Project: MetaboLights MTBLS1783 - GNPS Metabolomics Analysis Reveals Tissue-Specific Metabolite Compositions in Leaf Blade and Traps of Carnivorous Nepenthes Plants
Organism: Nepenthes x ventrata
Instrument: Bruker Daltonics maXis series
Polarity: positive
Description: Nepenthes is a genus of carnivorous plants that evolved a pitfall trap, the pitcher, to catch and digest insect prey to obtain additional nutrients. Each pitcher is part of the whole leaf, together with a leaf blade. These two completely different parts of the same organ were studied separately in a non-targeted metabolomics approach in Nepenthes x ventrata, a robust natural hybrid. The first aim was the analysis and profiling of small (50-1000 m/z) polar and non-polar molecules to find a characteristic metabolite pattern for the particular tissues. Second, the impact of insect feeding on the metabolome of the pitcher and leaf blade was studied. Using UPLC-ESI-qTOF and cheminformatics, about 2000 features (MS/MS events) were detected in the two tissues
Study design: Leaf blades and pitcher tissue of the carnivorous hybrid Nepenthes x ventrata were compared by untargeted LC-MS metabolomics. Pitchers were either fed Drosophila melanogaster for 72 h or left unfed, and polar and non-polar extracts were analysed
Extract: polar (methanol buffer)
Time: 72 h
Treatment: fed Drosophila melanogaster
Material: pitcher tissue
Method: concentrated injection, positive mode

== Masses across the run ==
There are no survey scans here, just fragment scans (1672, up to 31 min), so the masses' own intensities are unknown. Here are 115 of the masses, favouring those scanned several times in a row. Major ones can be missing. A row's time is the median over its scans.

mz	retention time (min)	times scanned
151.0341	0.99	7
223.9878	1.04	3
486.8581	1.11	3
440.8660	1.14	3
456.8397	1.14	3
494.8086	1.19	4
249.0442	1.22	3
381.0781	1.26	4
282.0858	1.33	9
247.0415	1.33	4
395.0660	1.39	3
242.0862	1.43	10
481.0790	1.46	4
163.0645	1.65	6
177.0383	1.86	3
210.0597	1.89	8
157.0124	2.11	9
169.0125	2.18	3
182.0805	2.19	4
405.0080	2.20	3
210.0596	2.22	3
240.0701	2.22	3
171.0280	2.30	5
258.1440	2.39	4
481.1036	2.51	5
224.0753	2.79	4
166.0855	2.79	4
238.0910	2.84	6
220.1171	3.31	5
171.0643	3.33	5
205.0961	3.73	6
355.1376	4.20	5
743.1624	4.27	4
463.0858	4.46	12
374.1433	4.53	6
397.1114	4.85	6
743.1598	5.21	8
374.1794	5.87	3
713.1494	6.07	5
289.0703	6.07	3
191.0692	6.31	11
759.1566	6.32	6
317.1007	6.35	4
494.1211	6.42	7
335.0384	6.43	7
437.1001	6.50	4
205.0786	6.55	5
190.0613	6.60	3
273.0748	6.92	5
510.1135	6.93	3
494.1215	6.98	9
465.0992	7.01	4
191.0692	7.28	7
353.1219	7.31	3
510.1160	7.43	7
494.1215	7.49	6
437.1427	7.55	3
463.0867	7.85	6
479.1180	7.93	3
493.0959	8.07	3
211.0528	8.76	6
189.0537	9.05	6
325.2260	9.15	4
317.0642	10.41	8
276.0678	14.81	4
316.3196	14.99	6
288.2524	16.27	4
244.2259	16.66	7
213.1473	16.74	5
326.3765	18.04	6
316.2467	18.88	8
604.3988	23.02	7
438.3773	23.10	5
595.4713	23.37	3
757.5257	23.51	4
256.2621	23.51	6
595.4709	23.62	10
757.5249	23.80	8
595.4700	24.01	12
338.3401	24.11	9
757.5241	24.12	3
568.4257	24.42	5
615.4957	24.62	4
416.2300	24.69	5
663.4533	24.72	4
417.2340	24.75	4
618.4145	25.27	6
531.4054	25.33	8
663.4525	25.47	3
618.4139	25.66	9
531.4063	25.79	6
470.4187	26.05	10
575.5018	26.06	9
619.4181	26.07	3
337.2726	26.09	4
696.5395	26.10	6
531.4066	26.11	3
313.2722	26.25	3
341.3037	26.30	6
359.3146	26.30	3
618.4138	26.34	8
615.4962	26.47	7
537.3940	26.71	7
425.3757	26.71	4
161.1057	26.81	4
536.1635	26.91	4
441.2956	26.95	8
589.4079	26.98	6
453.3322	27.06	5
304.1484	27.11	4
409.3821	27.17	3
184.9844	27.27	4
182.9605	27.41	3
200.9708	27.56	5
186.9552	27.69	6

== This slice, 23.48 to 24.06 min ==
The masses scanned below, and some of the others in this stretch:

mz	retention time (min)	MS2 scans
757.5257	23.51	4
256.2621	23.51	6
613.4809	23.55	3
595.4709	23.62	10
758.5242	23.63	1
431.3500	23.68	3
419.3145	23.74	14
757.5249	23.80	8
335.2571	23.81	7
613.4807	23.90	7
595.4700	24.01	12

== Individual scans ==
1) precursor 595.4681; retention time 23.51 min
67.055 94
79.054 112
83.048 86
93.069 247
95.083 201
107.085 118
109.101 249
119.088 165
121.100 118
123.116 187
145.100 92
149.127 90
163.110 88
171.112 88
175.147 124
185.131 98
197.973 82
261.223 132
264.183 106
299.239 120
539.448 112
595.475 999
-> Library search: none. Formula: undetermined. Fragments with one fitting formula: 149.127 C6H17N2O2+, 123.116 C9H15+, 121.100 C9H13+, 109.101 C8H13+, 107.085 C8H11+, 93.069 C7H9+, 79.054 C6H7+, 67.055 C5H7+.

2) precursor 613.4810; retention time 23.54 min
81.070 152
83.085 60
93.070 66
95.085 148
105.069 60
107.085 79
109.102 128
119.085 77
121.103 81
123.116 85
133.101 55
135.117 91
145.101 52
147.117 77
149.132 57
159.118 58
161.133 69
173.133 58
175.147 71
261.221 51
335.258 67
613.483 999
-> C39H65O5+; most likely C39H64O5 as [M+H]+. No structure assigned. Estimated probability 0.96. Likely class: Glycerolipids.
Fragment ions:
81.070: C6H9+
83.085: C6H11+
93.070: C7H9+
95.085: C7H11+
105.069: C8H9+
107.085: C8H11+
109.102: C8H13+
119.085: C9H11+
123.116: C9H15+
133.101: C10H13+
135.117: C10H15+
145.101: C11H13+
147.117: C11H15+
149.132: C11H17+
161.133: C12H17+
173.133: C13H17+
175.147: C13H19+
261.221: C18H29O+
335.258: C21H35O3+
613.483: C39H65O5+ (precursor)

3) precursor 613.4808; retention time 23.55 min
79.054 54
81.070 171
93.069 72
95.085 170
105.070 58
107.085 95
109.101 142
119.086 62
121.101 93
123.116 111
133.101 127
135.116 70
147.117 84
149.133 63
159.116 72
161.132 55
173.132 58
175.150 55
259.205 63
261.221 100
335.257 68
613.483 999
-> C39H65O5+; most likely C39H64O5 as [M+H]+. No structure assigned. Estimated probability 0.95. Likely class: Glycerolipids.
Fragment ions:
79.054: C6H7+
81.070: C6H9+
93.069: C7H9+
95.085: C7H11+
105.070: C8H9+
107.085: C8H11+
109.101: C8H13+
119.086: C9H11+
121.101: C9H13+
123.116: C9H15+
133.101: C10H13+
135.116: C10H15+
147.117: C11H15+
149.133: C11H17+
159.116: C12H15+
161.132: C12H17+
173.132: C13H17+
259.205: C18H27O+
261.221: C18H29O+
335.257: C21H35O3+
613.483: C39H65O5+ (precursor)

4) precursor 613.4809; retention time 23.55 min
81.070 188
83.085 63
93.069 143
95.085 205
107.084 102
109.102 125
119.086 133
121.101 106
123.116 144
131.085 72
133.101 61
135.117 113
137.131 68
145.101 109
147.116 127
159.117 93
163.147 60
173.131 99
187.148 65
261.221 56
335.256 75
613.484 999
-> C39H65O5+; most likely C39H64O5 as [M+H]+. No structure assigned. Estimated probability 0.93.
Fragment ions:
81.070: C6H9+
83.085: C6H11+
93.069: C7H9+
95.085: C7H11+
107.084: C8H11+
109.102: C8H13+
119.086: C9H11+
121.101: C9H13+
123.116: C9H15+
131.085: C10H11+
133.101: C10H13+
135.117: C10H15+
137.131: C10H17+
145.101: C11H13+
147.116: C11H15+
159.117: C12H15+
163.147: C12H19+
173.131: C13H17+
187.148: C14H19+
261.221: C18H29O+
335.256: C21H35O3+
613.484: C39H65O5+ (precursor)

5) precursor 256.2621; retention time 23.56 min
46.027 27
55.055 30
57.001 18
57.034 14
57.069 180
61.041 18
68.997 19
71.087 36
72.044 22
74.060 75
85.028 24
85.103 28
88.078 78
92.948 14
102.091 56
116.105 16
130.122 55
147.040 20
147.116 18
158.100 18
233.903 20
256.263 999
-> C16H34NO+; most likely C16H33NO as [M+H]+. No structure assigned. Estimated probability 0.95.
Fragment ions:
55.055: C4H7+
57.034: C3H5O+
57.069: C4H9+
72.044: C3H6NO+
74.060: C3H8NO+
102.091: C5H12NO+
130.122: C7H16NO+
256.263: C16H34NO+ (precursor)
Possible structures for C16H33NO [M+H]+ (probability):
Palmitamide, CCCCCCCCCCCCCCCC(N)=O 0.11
something else 0.89

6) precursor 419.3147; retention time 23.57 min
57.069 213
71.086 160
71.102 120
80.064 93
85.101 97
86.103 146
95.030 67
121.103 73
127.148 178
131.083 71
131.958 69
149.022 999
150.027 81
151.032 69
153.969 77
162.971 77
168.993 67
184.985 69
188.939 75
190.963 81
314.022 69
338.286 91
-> Composition C26H43O4+; not identified further. Estimated probability 1.00. Likely class: Benzene and substituted derivatives.
Fragment ions:
57.069: C4H9+
71.086: C5H11+
85.101: C6H13+
127.148: C9H19+
149.022: C8H5O3+
Possible structures for C26H42O4 [M+H]+ (probability):
Diisononyl phthalate, CC(C)CCCCCCOC(=O)c1ccccc1C(=O)OCCCCCCC(C)C 0.26
Octyl decyl phthalate, CCCCCCCCCCOC(=O)c1ccccc1C(=O)OCCCCCCCC 0.07
Bis(3,5,5-trimethylhexyl) phthalate, CC(CCOC(=O)c1ccccc1C(=O)OCCC(C)CC(C)(C)C)CC(C)(C)C 0.04
something else 0.63

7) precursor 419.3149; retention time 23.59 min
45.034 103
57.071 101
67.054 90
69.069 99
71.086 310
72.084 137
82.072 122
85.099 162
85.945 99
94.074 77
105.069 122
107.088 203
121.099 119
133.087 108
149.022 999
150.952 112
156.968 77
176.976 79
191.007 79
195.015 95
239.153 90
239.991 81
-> Composition C26H43O4+; not identified further. Estimated probability 0.95. Likely class: Benzene and substituted derivatives.
Fragment ions:
45.034: C2H5O+
67.054: C5H7+
69.069: C5H9+
71.086: C5H11+
105.069: C8H9+
149.022: C8H5O3+
Possible structures for C26H42O4 [M+H]+ (probability):
Diisononyl phthalate, CC(C)CCCCCCOC(=O)c1ccccc1C(=O)OCCCCCCC(C)C 0.07
bis(4,6-dimethylheptyl) benzene-1,2-dicarboxylate, CC(C)CC(C)CCCOC(=O)c1ccccc1C(=O)OCCCC(C)CC(C)C 0.04
something else 0.89

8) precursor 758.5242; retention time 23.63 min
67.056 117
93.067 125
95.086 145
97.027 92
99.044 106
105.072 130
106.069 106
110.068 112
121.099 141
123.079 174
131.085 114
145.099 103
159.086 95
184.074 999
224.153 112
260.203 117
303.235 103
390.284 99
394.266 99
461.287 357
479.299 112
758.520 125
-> Best ion formula, uncertain: C41H77NO9P+.
Fragment ions:
95.086: C7H11+
97.027: C5H5O2+
99.044: C5H7O2+
131.085: C10H11+
390.284: C20H40NO6+
461.287: C20H46O9P+

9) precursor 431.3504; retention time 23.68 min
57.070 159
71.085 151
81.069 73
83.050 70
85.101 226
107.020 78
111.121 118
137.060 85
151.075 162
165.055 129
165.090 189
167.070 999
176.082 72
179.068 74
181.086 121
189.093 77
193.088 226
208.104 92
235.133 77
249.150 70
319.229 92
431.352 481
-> Best ion formula, uncertain: C28H47O3+. Estimated probability 0.83.
Fragment ions:
57.070: C4H9+
71.085: C5H11+
81.069: C6H9+
83.050: C5H7O+
85.101: C6H13+
137.060: C8H9O2+
151.075: C9H11O2+
165.055: C9H9O3+
165.090: C10H13O2+
167.070: C9H11O3+
181.086: C10H13O3+
235.133: C14H19O3+
431.352: C28H47O3+ (precursor)

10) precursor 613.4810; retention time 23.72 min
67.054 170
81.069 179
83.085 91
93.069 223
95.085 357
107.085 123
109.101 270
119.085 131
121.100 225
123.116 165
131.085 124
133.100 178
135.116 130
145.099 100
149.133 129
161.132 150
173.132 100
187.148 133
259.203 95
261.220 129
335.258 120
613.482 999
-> Composition C39H65O5+; not identified further. Estimated probability 1.00. Likely class: Glycerolipids.
Fragment ions:
67.054: C5H7+
81.069: C6H9+
83.085: C6H11+
93.069: C7H9+
95.085: C7H11+
107.085: C8H11+
109.101: C8H13+
119.085: C9H11+
121.100: C9H13+
123.116: C9H15+
131.085: C10H11+
133.100: C10H13+
135.116: C10H15+
149.133: C11H17+
161.132: C12H17+
173.132: C13H17+
187.148: C14H19+
259.203: C18H27O+
261.220: C18H29O+
335.258: C21H35O3+
613.482: C39H65O5+ (precursor)

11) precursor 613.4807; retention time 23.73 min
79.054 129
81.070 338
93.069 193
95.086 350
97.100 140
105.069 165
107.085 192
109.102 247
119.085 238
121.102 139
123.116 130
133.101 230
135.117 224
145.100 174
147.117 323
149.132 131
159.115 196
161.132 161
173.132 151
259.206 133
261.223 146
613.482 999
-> Composition C39H65O5+; not identified further. Estimated probability 1.00.
Fragment ions:
79.054: C6H7+
81.070: C6H9+
93.069: C7H9+
95.086: C7H11+
97.100: C7H13+
105.069: C8H9+
107.085: C8H11+
109.102: C8H13+
119.085: C9H11+
123.116: C9H15+
133.101: C10H13+
135.117: C10H15+
145.100: C11H13+
147.117: C11H15+
149.132: C11H17+
161.132: C12H17+
173.132: C13H17+
259.206: C18H27O+
613.482: C39H65O5+ (precursor)

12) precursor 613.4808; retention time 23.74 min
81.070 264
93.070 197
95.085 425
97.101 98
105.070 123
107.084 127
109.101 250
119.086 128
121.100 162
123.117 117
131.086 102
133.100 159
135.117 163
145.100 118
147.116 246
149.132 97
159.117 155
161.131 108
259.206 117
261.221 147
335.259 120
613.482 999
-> Composition C39H65O5+; not identified further. Estimated probability 1.00. Likely class: Glycerolipids.
Fragment ions:
81.070: C6H9+
93.070: C7H9+
95.085: C7H11+
97.101: C7H13+
105.070: C8H9+
107.084: C8H11+
109.101: C8H13+
119.086: C9H11+
121.100: C9H13+
123.117: C9H15+
131.086: C10H11+
133.100: C10H13+
135.117: C10H15+
145.100: C11H13+
147.116: C11H15+
149.132: C11H17+
159.117: C12H15+
161.131: C12H17+
259.206: C18H27O+
261.221: C18H29O+
335.259: C21H35O3+
613.482: C39H65O5+ (precursor)

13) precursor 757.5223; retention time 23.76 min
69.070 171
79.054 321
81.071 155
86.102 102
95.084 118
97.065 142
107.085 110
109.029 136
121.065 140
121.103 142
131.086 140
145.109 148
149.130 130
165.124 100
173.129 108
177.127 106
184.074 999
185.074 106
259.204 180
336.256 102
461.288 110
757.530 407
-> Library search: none. Formula: undetermined. Fragments with one fitting formula: 131.086 C10H11+, 121.065 C8H9O+, 109.029 C6H5O2+, 107.085 C8H11+, 97.065 C6H9O+, 79.054 C6H7+, 69.070 C5H9+.

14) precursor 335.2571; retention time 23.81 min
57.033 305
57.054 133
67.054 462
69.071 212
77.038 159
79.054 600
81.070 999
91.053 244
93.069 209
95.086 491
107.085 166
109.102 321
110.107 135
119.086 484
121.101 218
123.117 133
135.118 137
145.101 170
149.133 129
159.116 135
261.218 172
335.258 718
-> Composition C21H35O3+; not identified further. Estimated probability 1.00.
Fragment ions:
57.033: C3H5O+
67.054: C5H7+
77.038: C6H5+
79.054: C6H7+
81.070: C6H9+
91.053: C7H7+
93.069: C7H9+
95.086: C7H11+
107.085: C8H11+
119.086: C9H11+
121.101: C9H13+
123.117: C9H15+
145.101: C11H13+
149.133: C11H17+
159.116: C12H15+
335.258: C21H35O3+ (precursor)

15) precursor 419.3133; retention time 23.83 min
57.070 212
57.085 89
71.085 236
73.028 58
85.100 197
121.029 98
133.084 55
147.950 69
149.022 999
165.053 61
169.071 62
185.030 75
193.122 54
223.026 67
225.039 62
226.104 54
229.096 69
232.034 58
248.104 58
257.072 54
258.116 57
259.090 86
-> C26H43O4+; most likely C26H42O4 as [M+H]+. No structure assigned. Estimated probability 0.73. Likely class: Benzene and substituted derivatives.
Fragment ions:
57.070: C4H9+
71.085: C5H11+
73.028: C3H5O2+
121.029: C7H5O2+
149.022: C8H5O3+
193.122: C12H17O2+
Possible structures for C26H42O4 [M+H]+ (probability):
Diisononyl phthalate, CC(C)CCCCCCOC(=O)c1ccccc1C(=O)OCCCCCCC(C)C 0.08
Octyl decyl phthalate, CCCCCCCCCCOC(=O)c1ccccc1C(=O)OCCCCCCCC 0.05
something else 0.87

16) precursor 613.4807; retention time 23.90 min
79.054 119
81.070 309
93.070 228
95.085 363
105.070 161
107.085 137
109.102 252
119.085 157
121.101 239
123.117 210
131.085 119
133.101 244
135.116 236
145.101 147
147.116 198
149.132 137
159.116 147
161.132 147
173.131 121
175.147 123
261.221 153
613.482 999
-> Composition C39H65O5+; not identified further. Estimated probability 1.00. Likely class: Glycerolipids.
Fragment ions:
79.054: C6H7+
81.070: C6H9+
93.070: C7H9+
95.085: C7H11+
105.070: C8H9+
107.085: C8H11+
109.102: C8H13+
119.085: C9H11+
121.101: C9H13+
123.117: C9H15+
131.085: C10H11+
133.101: C10H13+
135.116: C10H15+
145.101: C11H13+
147.116: C11H15+
149.132: C11H17+
159.116: C12H15+
161.132: C12H17+
173.131: C13H17+
175.147: C13H19+
261.221: C18H29O+
613.482: C39H65O5+ (precursor)

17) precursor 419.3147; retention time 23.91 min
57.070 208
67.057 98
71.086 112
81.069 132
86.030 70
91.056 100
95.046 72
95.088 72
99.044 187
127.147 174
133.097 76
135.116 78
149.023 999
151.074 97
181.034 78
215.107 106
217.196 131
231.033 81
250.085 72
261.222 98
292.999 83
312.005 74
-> Composition C26H43O4+; not identified further. Estimated probability 0.97. Likely class: Benzene and substituted derivatives.
Fragment ions:
57.070: C4H9+
81.069: C6H9+
99.044: C5H7O2+
127.147: C9H19+
135.116: C10H15+
149.023: C8H5O3+
151.074: C9H11O2+
217.196: C16H25+
261.222: C18H29O+
Possible structures for C26H42O4 [M+H]+ (probability):
Diisononyl phthalate, CC(C)CCCCCCOC(=O)c1ccccc1C(=O)OCCCCCCC(C)C 0.26
Octyl decyl phthalate, CCCCCCCCCCOC(=O)c1ccccc1C(=O)OCCCCCCCC 0.07
Dinonyl phthalate, CCCCCCCCCOC(=O)c1ccccc1C(=O)OCCCCCCCCC 0.04
something else 0.63

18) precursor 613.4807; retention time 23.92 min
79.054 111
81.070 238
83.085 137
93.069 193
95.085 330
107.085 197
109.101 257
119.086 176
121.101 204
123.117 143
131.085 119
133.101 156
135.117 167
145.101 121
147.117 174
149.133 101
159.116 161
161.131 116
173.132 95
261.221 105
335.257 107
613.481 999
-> C39H65O5+; most likely C39H64O5 as [M+H]+. No structure assigned. Estimated probability 0.96. Likely class: Glycerolipids.
Fragment ions:
79.054: C6H7+
81.070: C6H9+
83.085: C6H11+
93.069: C7H9+
95.085: C7H11+
107.085: C8H11+
109.101: C8H13+
119.086: C9H11+
121.101: C9H13+
123.117: C9H15+
131.085: C10H11+
133.101: C10H13+
135.117: C10H15+
145.101: C11H13+
147.117: C11H15+
149.133: C11H17+
159.116: C12H15+
161.131: C12H17+
173.132: C13H17+
261.221: C18H29O+
335.257: C21H35O3+
613.481: C39H65O5+ (precursor)

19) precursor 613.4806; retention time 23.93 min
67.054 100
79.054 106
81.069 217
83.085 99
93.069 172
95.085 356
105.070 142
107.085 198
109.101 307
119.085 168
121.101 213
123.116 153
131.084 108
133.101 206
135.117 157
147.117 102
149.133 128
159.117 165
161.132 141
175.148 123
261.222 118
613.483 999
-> Composition C39H65O5+; not identified further. Estimated probability 1.00.
Fragment ions:
67.054: C5H7+
79.054: C6H7+
81.069: C6H9+
83.085: C6H11+
93.069: C7H9+
95.085: C7H11+
105.070: C8H9+
107.085: C8H11+
109.101: C8H13+
119.085: C9H11+
121.101: C9H13+
123.116: C9H15+
131.084: C10H11+
133.101: C10H13+
135.117: C10H15+
149.133: C11H17+
159.117: C12H15+
161.132: C12H17+
175.148: C13H19+
261.222: C18H29O+
613.483: C39H65O5+ (precursor)

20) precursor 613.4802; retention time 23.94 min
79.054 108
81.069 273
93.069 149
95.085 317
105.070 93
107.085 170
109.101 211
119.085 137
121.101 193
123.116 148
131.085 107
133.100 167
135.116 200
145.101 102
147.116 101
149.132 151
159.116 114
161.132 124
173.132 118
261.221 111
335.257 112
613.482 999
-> Composition C39H65O5+; not identified further. Estimated probability 1.00. Likely class: Glycerolipids.
Fragment ions:
79.054: C6H7+
81.069: C6H9+
93.069: C7H9+
95.085: C7H11+
105.070: C8H9+
107.085: C8H11+
109.101: C8H13+
119.085: C9H11+
121.101: C9H13+
123.116: C9H15+
131.085: C10H11+
133.100: C10H13+
135.116: C10H15+
145.101: C11H13+
147.116: C11H15+
149.132: C11H17+
159.116: C12H15+
161.132: C12H17+
173.132: C13H17+
261.221: C18H29O+
335.257: C21H35O3+
613.482: C39H65O5+ (precursor)

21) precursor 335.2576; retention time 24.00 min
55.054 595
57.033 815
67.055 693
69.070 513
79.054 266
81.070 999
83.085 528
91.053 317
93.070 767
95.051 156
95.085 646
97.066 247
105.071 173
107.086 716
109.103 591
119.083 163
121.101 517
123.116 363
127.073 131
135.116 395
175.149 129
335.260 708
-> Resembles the [M+H-H2O]+ spectrum of MG 18:1 (m/z 339.2894); the precursor differs by -H4. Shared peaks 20, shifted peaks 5. Ion formula C21H35O3+. Treat the relationship as a lead only.
Fragment ions:
55.054: C4H7+
57.033: C3H5O+
67.055: C5H7+
69.070: C5H9+
79.054: C6H7+
81.070: C6H9+
83.085: C6H11+
91.053: C7H7+
93.070: C7H9+
95.085: C7H11+
107.086: C8H11+
121.101: C9H13+
123.116: C9H15+
135.116: C10H15+
335.260: C21H35O3+ (precursor)

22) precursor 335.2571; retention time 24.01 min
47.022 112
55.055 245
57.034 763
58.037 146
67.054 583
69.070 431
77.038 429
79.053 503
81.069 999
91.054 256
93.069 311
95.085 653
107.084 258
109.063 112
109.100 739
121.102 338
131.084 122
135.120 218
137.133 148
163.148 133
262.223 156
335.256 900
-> Composition C21H35O3+; not identified further. Estimated probability 0.99.
Fragment ions:
55.055: C4H7+
57.034: C3H5O+
67.054: C5H7+
69.070: C5H9+
77.038: C6H5+
79.053: C6H7+
81.069: C6H9+
91.054: C7H7+
93.069: C7H9+
95.085: C7H11+
109.100: C8H13+
131.084: C10H11+
137.133: C10H17+
163.148: C12H19+
335.256: C21H35O3+ (precursor)

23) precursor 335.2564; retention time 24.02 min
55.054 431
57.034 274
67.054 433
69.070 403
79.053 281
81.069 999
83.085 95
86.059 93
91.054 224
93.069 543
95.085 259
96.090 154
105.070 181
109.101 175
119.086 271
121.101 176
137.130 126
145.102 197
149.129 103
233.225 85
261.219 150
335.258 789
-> Composition C21H35O3+; not identified further. Estimated probability 1.00.
Fragment ions:
55.054: C4H7+
57.034: C3H5O+
67.054: C5H7+
69.070: C5H9+
79.053: C6H7+
81.069: C6H9+
83.085: C6H11+
91.054: C7H7+
93.069: C7H9+
95.085: C7H11+
105.070: C8H9+
109.101: C8H13+
119.086: C9H11+
121.101: C9H13+
145.102: C11H13+
233.225: C17H29+
261.219: C18H29O+ loss of C3H6O2
335.258: C21H35O3+ (precursor)

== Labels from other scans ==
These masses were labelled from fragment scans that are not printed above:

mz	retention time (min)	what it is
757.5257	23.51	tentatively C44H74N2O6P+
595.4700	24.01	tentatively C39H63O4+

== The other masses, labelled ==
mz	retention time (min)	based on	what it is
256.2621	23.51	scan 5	probably C16H33NO [M+H]+
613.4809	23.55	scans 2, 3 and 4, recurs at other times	probably C39H64O5 [M+H]+ (perhaps background, or a peak's tail)
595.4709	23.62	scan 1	unassigned
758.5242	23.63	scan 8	tentatively C41H77NO9P+
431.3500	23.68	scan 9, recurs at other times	tentatively C28H47O3+ (perhaps background, or a peak's tail)
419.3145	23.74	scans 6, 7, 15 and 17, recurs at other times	probably C26H42O4 [M+H]+ (perhaps background, or a peak's tail)
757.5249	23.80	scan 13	unassigned
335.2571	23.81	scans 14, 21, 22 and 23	C21H35O3+
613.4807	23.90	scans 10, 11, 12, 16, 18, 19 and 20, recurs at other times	probably C39H64O5 [M+H]+ (perhaps background, or a peak's tail)